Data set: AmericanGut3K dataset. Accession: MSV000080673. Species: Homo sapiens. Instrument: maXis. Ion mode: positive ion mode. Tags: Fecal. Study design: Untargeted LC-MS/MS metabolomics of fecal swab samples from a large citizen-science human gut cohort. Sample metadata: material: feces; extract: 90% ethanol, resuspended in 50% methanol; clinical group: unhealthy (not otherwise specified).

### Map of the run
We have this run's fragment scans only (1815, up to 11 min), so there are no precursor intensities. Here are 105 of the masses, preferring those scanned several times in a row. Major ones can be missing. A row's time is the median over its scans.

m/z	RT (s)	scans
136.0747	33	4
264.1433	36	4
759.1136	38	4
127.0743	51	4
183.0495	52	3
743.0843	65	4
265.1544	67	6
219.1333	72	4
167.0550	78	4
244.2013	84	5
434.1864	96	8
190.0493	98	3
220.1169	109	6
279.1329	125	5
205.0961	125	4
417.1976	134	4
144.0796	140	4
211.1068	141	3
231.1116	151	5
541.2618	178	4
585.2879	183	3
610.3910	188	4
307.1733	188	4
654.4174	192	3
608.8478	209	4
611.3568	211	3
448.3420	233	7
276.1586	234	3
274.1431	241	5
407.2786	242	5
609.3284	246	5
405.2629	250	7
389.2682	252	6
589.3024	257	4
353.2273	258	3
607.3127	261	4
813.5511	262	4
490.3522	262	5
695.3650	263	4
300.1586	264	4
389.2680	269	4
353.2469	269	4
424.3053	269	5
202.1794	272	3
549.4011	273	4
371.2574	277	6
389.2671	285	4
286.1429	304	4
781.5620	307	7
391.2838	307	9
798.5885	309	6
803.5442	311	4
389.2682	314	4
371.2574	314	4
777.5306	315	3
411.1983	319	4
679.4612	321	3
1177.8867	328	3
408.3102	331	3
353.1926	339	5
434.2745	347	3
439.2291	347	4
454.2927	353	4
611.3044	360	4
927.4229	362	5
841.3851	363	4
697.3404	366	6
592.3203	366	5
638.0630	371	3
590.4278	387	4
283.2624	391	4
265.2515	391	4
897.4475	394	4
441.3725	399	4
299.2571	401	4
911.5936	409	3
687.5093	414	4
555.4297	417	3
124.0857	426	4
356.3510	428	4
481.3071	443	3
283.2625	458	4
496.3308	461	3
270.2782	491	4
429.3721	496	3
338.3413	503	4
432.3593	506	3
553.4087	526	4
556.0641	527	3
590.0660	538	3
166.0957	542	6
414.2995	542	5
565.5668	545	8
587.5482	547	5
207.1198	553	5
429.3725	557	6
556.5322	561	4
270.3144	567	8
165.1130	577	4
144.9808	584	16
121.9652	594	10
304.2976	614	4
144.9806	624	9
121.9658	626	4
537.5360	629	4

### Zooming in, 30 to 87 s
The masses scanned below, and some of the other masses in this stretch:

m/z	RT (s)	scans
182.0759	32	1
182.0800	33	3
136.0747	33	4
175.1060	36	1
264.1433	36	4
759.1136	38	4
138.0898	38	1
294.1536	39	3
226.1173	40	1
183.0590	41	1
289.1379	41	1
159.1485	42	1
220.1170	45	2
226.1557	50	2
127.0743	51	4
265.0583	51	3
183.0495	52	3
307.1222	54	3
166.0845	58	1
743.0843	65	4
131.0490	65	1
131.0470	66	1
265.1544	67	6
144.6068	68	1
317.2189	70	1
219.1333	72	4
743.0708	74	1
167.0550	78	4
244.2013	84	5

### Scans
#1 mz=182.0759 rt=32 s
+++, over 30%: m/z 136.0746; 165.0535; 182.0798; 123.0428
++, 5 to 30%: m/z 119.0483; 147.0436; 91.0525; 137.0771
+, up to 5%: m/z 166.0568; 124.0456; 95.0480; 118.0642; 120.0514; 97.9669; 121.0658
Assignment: Best ion formula, uncertain: C7H13NNaO3+. A better scan would help confirm this.

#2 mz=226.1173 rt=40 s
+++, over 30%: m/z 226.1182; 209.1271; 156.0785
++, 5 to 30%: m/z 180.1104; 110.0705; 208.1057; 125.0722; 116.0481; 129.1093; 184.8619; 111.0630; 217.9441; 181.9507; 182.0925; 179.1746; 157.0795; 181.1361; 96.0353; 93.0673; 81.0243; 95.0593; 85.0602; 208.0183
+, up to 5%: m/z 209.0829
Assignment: C10H16N3O3+; most likely C10H15N3O3 as [M+H]+. No structure assigned.

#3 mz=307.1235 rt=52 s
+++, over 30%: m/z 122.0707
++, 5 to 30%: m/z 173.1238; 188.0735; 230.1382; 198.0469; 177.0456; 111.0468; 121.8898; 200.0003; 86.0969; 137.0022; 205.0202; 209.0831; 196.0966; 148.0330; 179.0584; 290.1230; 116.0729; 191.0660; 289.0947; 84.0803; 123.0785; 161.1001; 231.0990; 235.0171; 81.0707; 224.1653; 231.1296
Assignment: Best ion formula, uncertain: C14H19N4O2S+. A better scan would help confirm this. (p = 0.70).
Peak formulas, by exact mass:
  188.0735: C8H14NO2S+
  122.0707: C6H8N3+
  86.0969: C5H12N+
  84.0803: C5H10N+
  81.0707: C6H9+
Chance of each structure for C14H19N4O2S [M]+:
  CC(=O)OCCc1sc[n+](Cc2cnc(C)nc2N)c1C: 25%
  not listed: 75%

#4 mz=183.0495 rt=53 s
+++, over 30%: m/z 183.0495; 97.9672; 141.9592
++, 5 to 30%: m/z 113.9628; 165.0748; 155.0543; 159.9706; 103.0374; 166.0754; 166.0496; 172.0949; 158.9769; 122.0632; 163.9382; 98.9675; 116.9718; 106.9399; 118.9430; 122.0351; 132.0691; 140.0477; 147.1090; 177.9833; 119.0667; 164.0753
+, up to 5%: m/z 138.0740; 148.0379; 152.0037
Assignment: The ion is C6H7N4O3+. A better scan would help confirm this.

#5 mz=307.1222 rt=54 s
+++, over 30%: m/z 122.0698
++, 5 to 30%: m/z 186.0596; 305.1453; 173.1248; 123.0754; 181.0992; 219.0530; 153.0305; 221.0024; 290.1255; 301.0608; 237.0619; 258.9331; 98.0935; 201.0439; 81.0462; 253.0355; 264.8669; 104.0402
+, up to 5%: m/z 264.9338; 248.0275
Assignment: C14H19N4O2S+; most likely C14H19N4O2S as [M]+. No structure assigned. (p = 0.71).
Peak formulas, by exact mass:
  201.0439: C6H9N4O2S+
  122.0698: C6H8N3+
Chance of each structure for C14H19N4O2S [M]+:
  CC(=O)OCCc1sc[n+](Cc2cnc(C)nc2N)c1C: 39%
  not listed: 61%

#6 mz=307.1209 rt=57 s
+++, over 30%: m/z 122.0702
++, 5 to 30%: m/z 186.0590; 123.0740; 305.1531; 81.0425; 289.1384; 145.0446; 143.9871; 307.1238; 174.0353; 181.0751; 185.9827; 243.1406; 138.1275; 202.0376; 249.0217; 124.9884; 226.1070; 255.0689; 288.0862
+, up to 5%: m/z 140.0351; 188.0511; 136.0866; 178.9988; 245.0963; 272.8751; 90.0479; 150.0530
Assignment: Best ion formula, uncertain: C14H19N4O2S+. A better scan would help confirm this. (p = 0.70).
Peak formulas, by exact mass:
  307.1238: C14H19N4O2S+ (precursor)
  255.0689: C13H11N4S+
  188.0511: C11H10NS+
  186.0590: C8H12NO2S+
  174.0353: C10H8NS+
  143.9871: C3H2N3O2S+
  138.1275: C9H16N+
  136.0866: C7H10N3+
  122.0702: C6H8N3+
  81.0425: C4H5N2+
Chance of each structure for C14H19N4O2S [M]+:
  CC(=O)OCCc1sc[n+](Cc2cnc(C)nc2N)c1C: 25%
  not listed: 75%

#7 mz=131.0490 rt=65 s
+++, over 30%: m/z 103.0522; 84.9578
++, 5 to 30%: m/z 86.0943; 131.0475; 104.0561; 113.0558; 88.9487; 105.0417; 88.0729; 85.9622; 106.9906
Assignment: The ion is C9H7O+. (p = 1.00).
Peak formulas, by exact mass:
  131.0475: C9H7O+ (precursor)
  103.0522: C8H7+ loss of CO

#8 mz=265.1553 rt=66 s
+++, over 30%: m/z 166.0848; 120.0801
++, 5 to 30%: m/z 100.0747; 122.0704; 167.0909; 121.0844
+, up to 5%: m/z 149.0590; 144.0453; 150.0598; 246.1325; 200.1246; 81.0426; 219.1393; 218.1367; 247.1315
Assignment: Tentatively 2-(5-aminopentanoylamino)-3-phenylpropanoic acid, NCCCCC(=O)NC(Cc1ccccc1)C(=O)O or a related isomer (C14H20N2O3, [M+H]+). (p = 0.51).
Peak formulas, by exact mass:
  166.0848: C9H12NO2+ loss of C5H9NO
  149.0590: C9H9O2+
  120.0801: C8H10N+
  100.0747: C5H10NO+
Chance of each structure for C14H20N2O3 [M+H]+:
  2-(5-aminopentanoylamino)-3-phenylpropanoic acid, NCCCCC(=O)NC(Cc1ccccc1)C(=O)O: 24%
  2-(4-aminopentanoylamino)-3-phenylpropanoic acid, CC(N)CCC(=O)NC(Cc1ccccc1)C(=O)O: 11%
  2-[(4-amino-2-methylbutanoyl)amino]-3-phenylpropanoic acid, CC(CCN)C(=O)NC(Cc1ccccc1)C(=O)O: 4%
  not listed: 61%

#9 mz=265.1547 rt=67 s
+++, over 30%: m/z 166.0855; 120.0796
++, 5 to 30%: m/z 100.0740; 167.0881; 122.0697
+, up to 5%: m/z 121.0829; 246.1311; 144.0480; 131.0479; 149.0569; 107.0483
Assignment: Tentatively 2-(5-aminopentanoylamino)-3-phenylpropanoic acid, NCCCCC(=O)NC(Cc1ccccc1)C(=O)O or a related isomer (C14H20N2O3, [M+H]+). (p = 0.51).
Peak formulas, by exact mass:
  166.0855: C9H12NO2+ loss of C5H9NO
  120.0796: C8H10N+
  100.0740: C5H10NO+
Chance of each structure for C14H20N2O3 [M+H]+:
  2-(5-aminopentanoylamino)-3-phenylpropanoic acid, NCCCCC(=O)NC(Cc1ccccc1)C(=O)O: 24%
  2-(4-aminopentanoylamino)-3-phenylpropanoic acid, CC(N)CCC(=O)NC(Cc1ccccc1)C(=O)O: 11%
  2-[(4-amino-2-methylbutanoyl)amino]-3-phenylpropanoic acid, CC(CCN)C(=O)NC(Cc1ccccc1)C(=O)O: 4%
  not listed: 61%

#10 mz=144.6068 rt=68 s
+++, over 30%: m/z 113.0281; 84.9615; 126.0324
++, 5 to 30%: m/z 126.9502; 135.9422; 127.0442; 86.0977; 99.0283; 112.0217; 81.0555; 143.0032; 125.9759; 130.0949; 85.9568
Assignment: No formula scored well. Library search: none.

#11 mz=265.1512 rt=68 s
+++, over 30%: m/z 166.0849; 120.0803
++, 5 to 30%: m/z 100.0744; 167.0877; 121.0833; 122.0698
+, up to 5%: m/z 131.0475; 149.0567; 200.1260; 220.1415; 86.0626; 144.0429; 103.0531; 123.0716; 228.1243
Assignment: Tentatively 2-(5-aminopentanoylamino)-3-phenylpropanoic acid, NCCCCC(=O)NC(Cc1ccccc1)C(=O)O or a related isomer (C14H20N2O3, [M+H]+). (p = 0.52). Class: Carboxylic acids and derivatives.
Peak formulas, by exact mass:
  166.0849: C9H12NO2+ loss of C5H9NO
  120.0803: C8H10N+
  100.0744: C5H10NO+
Chance of each structure for C14H20N2O3 [M+H]+:
  2-(5-aminopentanoylamino)-3-phenylpropanoic acid, NCCCCC(=O)NC(Cc1ccccc1)C(=O)O: 24%
  2-(4-aminopentanoylamino)-3-phenylpropanoic acid, CC(N)CCC(=O)NC(Cc1ccccc1)C(=O)O: 11%
  2-[(4-amino-2-methylbutanoyl)amino]-3-phenylpropanoic acid, CC(CCN)C(=O)NC(Cc1ccccc1)C(=O)O: 4%
  not listed: 61%

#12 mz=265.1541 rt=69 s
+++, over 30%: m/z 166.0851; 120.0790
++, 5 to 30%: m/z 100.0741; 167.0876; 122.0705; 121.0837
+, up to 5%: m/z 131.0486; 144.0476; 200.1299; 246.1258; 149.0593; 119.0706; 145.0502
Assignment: Tentatively 2-(5-aminopentanoylamino)-3-phenylpropanoic acid, NCCCCC(=O)NC(Cc1ccccc1)C(=O)O or a related isomer (C14H20N2O3, [M+H]+). (p = 0.52).
Peak formulas, by exact mass:
  166.0851: C9H12NO2+ loss of C5H9NO
  120.0790: C8H10N+
  100.0741: C5H10NO+
Chance of each structure for C14H20N2O3 [M+H]+:
  2-(5-aminopentanoylamino)-3-phenylpropanoic acid, NCCCCC(=O)NC(Cc1ccccc1)C(=O)O: 24%
  2-(4-aminopentanoylamino)-3-phenylpropanoic acid, CC(N)CCC(=O)NC(Cc1ccccc1)C(=O)O: 11%
  2-[(4-amino-2-methylbutanoyl)amino]-3-phenylpropanoic acid, CC(CCN)C(=O)NC(Cc1ccccc1)C(=O)O: 4%
  not listed: 61%

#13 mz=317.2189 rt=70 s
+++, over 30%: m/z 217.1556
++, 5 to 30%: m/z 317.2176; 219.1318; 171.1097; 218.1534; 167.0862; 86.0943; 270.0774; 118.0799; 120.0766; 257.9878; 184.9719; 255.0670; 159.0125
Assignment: Low-mass fragments fit 86.0943 C5H12N+. Candidate ion formulas, none certain: C19H29N2O2+, score 0.13. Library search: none.

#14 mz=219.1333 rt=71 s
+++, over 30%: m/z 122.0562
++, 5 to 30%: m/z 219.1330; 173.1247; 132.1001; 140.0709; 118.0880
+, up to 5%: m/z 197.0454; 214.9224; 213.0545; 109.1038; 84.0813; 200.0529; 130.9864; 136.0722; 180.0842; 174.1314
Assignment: C9H19N2O4+; most likely C9H18N2O4 as [M+H]+. No structure assigned. A better scan would help confirm this. (p = 0.92).
Peak formulas, by exact mass:
  219.1330: C9H19N2O4+ (precursor)
  140.0709: C7H10NO2+
  132.1001: C6H14NO2+ loss of C3H5NO2
Chance of each structure for C9H18N2O4 [M+H]+:
  Serylleucine, CC(C)CC(NC(=O)C(N)CO)C(=O)O: 16%
  not listed: 84%

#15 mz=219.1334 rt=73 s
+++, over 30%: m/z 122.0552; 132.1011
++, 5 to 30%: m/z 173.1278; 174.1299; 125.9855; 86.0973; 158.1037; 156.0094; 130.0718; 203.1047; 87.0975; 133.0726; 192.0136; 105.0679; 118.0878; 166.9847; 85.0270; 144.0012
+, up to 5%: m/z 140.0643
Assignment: C9H19N2O4+; most likely C9H18N2O4 as [M+H]+. No structure assigned. A better scan would help confirm this. (p = 0.92).
Peak formulas, by exact mass:
  173.1278: C8H17N2O2+ loss of CH2O2
  132.1011: C6H14NO2+ loss of C3H5NO2
  105.0679: C8H9+
  86.0973: C5H12N+
  85.0270: C4H5O2+
Chance of each structure for C9H18N2O4 [M+H]+:
  Serylleucine, CC(C)CC(NC(=O)C(N)CO)C(=O)O: 16%
  not listed: 84%

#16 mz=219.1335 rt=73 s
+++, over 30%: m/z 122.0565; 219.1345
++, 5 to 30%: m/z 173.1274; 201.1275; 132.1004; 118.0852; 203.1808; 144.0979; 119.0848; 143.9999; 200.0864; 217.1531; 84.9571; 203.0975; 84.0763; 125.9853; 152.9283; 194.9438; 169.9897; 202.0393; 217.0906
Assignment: C9H19N2O4+; most likely C9H18N2O4 as [M+H]+. No structure assigned. A better scan would help confirm this. (p = 0.92).
Peak formulas, by exact mass:
  219.1345: C9H19N2O4+ (precursor)
  173.1274: C8H17N2O2+ loss of CH2O2
  132.1004: C6H14NO2+ loss of C3H5NO2
  118.0852: C5H12NO2+
Chance of each structure for C9H18N2O4 [M+H]+:
  Serylleucine, CC(C)CC(NC(=O)C(N)CO)C(=O)O: 16%
  not listed: 84%

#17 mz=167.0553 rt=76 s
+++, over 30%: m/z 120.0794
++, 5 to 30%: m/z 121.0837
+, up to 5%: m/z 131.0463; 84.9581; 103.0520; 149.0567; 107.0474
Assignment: Best ion formula, uncertain: C6H7N4O2+. Much of the strong signal is not assigned to this ion.

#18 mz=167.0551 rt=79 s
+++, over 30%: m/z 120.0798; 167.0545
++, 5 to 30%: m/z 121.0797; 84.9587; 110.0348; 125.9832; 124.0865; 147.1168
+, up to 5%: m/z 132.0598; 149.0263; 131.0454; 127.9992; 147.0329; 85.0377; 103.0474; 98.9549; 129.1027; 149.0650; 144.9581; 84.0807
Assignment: Best ion formula, uncertain: C6H7N4O2+. Much of the strong signal is not assigned to this ion.

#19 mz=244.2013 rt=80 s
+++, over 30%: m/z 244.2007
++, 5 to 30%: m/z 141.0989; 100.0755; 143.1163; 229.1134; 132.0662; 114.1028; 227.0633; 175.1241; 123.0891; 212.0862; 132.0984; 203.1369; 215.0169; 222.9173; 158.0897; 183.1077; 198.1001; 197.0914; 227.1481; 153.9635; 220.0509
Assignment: Best ion formula, uncertain: C12H26N3O2+. This ion alone may not settle the call.

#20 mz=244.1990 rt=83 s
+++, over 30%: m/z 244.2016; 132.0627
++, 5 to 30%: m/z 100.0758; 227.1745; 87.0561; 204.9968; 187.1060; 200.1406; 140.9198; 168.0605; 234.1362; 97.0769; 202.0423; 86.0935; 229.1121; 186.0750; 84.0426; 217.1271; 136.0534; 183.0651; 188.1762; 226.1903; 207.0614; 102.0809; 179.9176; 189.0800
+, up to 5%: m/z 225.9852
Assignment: Best ion formula, uncertain: C12H26N3O2+. This ion alone may not settle the call.

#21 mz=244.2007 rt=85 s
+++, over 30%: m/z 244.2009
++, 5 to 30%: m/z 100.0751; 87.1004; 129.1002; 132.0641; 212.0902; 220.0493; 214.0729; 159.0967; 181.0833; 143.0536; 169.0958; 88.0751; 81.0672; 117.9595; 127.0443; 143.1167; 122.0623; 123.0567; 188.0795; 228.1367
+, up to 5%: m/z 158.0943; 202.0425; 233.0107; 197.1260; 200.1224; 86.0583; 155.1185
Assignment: Low-mass fragments fit 155.1185 C8H15N2O+, 88.0751 C4H10NO+, 86.0583 C4H8NO+. No formula scored well. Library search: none.

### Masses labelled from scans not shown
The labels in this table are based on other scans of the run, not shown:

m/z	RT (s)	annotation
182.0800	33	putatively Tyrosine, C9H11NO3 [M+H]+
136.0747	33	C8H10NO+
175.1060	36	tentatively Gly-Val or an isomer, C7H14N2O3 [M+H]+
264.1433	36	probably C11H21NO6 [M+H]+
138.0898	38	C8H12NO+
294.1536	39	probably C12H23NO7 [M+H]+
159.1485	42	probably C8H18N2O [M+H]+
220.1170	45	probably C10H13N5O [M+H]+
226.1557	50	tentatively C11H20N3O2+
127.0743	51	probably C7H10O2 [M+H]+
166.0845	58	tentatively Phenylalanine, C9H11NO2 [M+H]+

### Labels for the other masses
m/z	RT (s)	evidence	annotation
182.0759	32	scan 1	tentatively C7H13NNaO3+
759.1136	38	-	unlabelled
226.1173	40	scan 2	probably C10H15N3O3 [M+H]+
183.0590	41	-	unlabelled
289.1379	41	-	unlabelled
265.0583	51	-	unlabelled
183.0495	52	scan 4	probably C6H7N4O3+
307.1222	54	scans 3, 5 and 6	probably C14H19N4O2S [M]+
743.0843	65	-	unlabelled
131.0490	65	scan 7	C9H7O+
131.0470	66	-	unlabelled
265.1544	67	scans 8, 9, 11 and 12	tentatively 2-(5-aminopentanoylamino)-3-phenylpropanoic acid or an isomer, C14H20N2O3 [M+H]+
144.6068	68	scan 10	unlabelled
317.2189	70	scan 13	unlabelled
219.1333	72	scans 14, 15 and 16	probably C9H18N2O4 [M+H]+
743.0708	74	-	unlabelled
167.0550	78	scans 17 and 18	tentatively C6H7N4O2+ (the spectrum may be mixed)
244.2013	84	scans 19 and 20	tentatively C12H26N3O2+